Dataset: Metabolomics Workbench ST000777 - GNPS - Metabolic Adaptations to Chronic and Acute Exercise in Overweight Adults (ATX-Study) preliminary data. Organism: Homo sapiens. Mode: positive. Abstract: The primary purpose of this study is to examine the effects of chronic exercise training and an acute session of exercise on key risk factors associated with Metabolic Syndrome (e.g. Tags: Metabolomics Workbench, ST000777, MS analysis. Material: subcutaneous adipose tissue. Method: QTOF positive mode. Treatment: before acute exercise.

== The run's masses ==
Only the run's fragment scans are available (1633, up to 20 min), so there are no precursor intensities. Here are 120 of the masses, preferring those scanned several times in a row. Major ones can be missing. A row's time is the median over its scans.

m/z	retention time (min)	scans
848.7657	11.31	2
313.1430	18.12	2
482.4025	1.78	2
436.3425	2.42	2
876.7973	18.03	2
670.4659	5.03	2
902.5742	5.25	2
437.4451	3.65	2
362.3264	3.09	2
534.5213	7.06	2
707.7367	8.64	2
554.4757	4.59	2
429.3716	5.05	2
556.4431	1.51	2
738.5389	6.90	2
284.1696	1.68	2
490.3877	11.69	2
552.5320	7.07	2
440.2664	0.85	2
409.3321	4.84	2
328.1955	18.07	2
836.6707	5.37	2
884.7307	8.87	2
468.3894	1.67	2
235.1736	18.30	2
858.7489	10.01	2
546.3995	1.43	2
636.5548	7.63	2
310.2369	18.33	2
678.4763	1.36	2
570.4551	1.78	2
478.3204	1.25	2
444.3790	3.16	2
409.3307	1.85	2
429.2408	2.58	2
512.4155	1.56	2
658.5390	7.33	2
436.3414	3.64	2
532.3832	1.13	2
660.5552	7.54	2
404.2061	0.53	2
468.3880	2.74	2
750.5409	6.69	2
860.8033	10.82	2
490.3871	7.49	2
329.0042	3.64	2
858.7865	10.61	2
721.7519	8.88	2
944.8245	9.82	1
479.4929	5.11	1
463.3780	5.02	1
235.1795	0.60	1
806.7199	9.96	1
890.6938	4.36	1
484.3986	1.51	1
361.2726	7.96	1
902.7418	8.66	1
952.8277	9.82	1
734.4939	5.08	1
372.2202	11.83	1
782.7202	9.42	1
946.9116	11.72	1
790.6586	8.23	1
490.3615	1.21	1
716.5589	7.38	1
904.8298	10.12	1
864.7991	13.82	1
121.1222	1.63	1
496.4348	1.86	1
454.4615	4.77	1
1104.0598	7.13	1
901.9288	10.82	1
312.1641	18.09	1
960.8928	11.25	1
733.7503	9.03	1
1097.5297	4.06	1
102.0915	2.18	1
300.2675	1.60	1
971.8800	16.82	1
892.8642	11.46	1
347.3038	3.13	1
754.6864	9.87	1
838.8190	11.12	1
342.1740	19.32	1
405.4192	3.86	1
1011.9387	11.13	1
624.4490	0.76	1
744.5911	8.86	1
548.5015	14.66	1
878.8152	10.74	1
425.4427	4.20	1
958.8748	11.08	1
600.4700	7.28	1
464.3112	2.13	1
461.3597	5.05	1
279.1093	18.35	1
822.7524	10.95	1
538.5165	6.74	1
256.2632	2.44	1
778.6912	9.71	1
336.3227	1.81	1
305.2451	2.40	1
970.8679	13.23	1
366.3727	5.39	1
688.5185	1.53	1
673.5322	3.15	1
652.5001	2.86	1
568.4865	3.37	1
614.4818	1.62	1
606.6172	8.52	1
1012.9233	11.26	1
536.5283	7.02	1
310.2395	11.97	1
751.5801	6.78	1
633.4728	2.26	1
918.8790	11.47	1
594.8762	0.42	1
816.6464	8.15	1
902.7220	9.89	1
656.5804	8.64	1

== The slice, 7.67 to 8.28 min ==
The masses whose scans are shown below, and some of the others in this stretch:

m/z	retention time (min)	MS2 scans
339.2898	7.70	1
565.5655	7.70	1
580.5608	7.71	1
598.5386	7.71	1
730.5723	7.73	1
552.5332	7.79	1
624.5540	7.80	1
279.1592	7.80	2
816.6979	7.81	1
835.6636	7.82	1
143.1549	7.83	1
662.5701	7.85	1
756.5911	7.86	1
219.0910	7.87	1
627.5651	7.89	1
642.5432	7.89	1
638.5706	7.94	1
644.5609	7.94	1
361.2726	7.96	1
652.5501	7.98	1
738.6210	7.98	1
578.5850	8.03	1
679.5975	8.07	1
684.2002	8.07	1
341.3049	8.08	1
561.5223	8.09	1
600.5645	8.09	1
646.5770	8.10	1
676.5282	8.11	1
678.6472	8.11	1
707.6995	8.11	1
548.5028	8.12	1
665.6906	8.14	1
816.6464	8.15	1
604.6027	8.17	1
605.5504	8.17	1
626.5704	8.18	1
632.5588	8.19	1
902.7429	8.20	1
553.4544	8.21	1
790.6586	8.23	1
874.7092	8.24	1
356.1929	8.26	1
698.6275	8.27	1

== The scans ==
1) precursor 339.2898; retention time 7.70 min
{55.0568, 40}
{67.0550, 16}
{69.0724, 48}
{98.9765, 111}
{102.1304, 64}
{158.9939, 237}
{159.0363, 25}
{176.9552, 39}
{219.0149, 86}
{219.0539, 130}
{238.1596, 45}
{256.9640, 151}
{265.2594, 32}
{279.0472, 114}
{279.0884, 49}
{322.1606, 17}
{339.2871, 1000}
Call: Tentative composition C21H39O3+. May be an in-source fragment.

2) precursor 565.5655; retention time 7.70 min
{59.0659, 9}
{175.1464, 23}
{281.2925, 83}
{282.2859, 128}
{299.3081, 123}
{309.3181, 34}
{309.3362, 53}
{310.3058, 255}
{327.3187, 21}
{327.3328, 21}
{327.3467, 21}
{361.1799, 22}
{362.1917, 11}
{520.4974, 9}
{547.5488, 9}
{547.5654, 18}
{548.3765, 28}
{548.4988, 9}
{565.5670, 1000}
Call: Composition C36H73N2O2+; not identified further. A better scan would help confirm this.

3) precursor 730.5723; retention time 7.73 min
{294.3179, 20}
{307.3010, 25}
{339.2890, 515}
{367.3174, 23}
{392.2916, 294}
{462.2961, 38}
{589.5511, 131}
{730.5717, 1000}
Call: A weak lead: PE O-36:2, C41H80NO7P, [M+H]+.
Assigned peaks:
- 307.3010 C21H39O+
- 339.2890 C21H39O3+
- 392.2916 C20H43NO4P+
- 462.2961 C23H45NO6P+
- 730.5717 precursor

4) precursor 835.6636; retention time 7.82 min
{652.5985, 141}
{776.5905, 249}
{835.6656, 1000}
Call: Probably SM 42:2;O2, C47H93N2O6P, as [M+Na]+.
Assigned peaks:
- 776.5905 C44H84NNaO6P+ loss of C3H9N
- 835.6656 precursor

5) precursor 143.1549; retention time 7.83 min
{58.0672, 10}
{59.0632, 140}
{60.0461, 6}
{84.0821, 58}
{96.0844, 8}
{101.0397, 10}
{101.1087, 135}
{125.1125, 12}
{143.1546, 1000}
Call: Precursor loses C3H6 to 101.1087, C3H9N to 84.0821. Formula: undetermined. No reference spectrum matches.

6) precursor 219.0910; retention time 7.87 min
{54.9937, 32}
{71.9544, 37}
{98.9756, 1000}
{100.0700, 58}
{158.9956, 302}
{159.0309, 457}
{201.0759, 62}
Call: Reads as metal adduct ion.

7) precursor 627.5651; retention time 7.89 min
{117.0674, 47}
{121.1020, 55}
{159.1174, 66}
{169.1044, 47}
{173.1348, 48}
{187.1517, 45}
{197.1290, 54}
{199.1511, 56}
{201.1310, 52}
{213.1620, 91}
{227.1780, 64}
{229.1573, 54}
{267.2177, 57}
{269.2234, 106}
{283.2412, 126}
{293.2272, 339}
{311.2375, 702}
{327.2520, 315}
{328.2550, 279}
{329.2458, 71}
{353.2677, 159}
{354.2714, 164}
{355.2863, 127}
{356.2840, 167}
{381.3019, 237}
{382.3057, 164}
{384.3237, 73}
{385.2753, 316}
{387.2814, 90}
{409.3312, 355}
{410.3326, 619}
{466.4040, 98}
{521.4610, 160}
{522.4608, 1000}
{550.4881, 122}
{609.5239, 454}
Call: Composition C37H75N2O5+; not identified further. This ion alone may not settle the call.

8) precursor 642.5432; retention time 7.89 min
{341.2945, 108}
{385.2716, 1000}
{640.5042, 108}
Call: Ion C41H72NO4+, likely [M+NH4]+ of C41H68O4; structure open.
Assigned peaks:
- 385.2716 C25H37O3+

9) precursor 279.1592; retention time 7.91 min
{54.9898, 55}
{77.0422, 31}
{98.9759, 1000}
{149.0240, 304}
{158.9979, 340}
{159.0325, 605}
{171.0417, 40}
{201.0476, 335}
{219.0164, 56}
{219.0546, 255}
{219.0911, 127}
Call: Probably not a sample metabolite as such: calcium adduct ion, CaC10H27N2O4+.

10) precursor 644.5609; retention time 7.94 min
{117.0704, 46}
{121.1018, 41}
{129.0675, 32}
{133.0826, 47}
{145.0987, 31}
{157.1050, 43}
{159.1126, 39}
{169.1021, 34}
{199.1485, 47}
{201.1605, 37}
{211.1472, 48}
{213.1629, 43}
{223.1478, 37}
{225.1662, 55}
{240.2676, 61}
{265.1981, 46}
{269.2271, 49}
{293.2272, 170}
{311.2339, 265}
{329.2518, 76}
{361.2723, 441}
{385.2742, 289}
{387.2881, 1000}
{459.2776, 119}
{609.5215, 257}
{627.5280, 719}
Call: Tentative composition C41H74NO4+.
Assigned peaks:
- 117.0704 C9H9+
- 121.1018 C9H13+
- 199.1485 C15H19+
- 211.1472 C16H19+
- 213.1629 C16H21+
- 240.2676 C16H34N+
- 269.2271 C20H29+
- 293.2272 C22H29+
- 361.2723 C23H37O3+
- 387.2881 C25H39O3+
- 609.5215 C41H69O3+ loss of H2O + NH3

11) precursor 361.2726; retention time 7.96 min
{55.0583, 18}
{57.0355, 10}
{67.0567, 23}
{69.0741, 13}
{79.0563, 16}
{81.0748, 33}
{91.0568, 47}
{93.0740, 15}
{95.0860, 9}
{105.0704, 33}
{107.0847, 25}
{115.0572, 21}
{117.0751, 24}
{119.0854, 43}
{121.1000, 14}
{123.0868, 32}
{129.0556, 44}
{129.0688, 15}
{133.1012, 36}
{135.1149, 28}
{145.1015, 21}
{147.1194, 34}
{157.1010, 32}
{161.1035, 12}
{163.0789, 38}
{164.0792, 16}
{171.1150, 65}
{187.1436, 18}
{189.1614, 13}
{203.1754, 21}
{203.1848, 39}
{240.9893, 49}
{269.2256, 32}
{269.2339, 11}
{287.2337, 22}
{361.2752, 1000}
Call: Composition C23H37O3+; not identified further. May be an in-source fragment.

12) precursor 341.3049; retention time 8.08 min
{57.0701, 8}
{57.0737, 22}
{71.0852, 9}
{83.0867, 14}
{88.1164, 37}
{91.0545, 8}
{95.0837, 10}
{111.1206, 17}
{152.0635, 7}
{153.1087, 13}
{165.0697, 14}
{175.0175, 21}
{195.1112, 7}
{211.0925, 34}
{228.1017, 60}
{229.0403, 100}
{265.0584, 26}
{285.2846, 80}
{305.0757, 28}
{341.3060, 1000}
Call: Small ions: 91.0545 C7H7+, 71.0852 C5H11+, 57.0701 C4H9+. Formula: undetermined. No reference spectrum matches.

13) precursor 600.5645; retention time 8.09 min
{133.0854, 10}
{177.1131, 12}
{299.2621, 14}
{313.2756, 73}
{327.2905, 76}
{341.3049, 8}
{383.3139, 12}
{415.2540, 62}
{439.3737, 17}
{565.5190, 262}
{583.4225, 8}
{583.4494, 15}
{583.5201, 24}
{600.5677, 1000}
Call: Tentative composition C38H75NNaO2+. This ion alone may not settle the call.

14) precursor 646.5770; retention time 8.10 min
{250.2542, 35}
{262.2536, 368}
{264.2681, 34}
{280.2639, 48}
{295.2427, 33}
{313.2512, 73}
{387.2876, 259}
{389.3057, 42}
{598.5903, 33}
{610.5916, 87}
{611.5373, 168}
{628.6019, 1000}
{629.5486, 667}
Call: Composition C41H76NO4+; not identified further.

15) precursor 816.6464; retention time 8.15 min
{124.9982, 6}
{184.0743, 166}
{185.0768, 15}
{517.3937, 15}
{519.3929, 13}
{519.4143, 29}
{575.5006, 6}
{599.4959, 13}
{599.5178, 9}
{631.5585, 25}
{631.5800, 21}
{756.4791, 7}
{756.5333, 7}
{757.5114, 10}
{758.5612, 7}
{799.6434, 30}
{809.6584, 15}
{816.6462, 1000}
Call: Lipid: PC 38:1 (C46H90NO8P, [M+H]+). Sum composition; the individual chains are not resolved.
Assigned peaks:
- 184.0743 C5H15NO4P+
- 599.5178 C36H72O4P+
- 816.6462 precursor

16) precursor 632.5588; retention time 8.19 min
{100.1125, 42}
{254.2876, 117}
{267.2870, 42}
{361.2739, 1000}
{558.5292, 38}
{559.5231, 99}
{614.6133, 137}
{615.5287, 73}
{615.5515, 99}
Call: Candidate ion formulas, none certain: C40H74NO4+, score 0.36. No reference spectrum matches.

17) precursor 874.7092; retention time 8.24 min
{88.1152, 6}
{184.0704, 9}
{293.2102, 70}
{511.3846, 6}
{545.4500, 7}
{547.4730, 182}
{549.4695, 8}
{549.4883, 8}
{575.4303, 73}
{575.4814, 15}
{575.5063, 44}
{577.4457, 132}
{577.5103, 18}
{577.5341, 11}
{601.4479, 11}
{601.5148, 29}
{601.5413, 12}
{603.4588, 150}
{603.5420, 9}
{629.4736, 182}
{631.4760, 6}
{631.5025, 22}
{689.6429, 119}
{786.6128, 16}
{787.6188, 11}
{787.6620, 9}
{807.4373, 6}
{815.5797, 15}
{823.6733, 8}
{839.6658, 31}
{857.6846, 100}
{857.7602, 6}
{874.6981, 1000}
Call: Composition C53H96NO8+; not identified further. Likely class: Glycerolipids.
Assigned peaks:
- 293.2102 C18H29O3+
- 547.4730 C35H63O4+
- 549.4695 C31H65O7+
- 549.4883 C35H65O4+
- 575.4303 C35H59O6+
- 575.5063 C37H67O4+
- 577.4457 C35H61O6+
- 577.5341 C41H69O+
- 601.4479 C37H61O6+
- 601.5413 C36H73O6+
- 603.4588 C37H63O6+
- 689.6429 C45H85O4+
- 857.6846 C53H93O8+ loss of NH3

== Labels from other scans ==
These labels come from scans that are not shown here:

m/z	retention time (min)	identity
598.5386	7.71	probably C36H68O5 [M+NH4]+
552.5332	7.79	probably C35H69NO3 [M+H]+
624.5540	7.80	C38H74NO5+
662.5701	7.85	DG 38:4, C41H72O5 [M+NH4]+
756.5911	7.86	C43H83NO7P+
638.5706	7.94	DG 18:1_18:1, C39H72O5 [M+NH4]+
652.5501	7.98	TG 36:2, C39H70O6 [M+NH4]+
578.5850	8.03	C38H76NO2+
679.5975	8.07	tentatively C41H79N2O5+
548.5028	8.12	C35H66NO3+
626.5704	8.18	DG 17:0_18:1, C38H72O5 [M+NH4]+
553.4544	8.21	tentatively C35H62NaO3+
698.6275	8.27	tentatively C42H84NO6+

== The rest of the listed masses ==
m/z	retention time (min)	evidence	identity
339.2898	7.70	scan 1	tentatively C21H39O3+
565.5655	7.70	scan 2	probably C36H73N2O2+
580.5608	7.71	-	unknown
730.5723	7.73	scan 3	tentatively PE O-36:2, C41H80NO7P [M+H]+
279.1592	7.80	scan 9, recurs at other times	probably a calcium adduct ion (perhaps background, or a peak's tail)
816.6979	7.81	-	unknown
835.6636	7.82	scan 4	likely SM 42:2;O2, C47H93N2O6P [M+Na]+
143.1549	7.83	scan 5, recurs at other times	unknown (perhaps background, or a peak's tail)
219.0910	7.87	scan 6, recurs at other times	probably a metal adduct ion (perhaps background, or a peak's tail)
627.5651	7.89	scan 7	probably C37H75N2O5+
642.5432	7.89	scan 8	probably C41H68O4 [M+NH4]+
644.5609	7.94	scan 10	tentatively C41H74NO4+
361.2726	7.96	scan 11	probably C23H37O3+
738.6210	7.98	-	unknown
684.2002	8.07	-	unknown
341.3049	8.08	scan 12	unknown
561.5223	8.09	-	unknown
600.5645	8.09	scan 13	tentatively C38H75NNaO2+
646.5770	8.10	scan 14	probably C41H76NO4+
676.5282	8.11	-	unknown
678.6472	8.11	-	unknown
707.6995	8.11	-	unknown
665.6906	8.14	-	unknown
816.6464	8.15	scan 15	PC 38:1, C46H90NO8P [M+H]+
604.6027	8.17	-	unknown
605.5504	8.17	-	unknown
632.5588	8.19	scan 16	unknown
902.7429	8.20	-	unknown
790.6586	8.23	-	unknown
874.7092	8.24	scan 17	C53H96NO8+
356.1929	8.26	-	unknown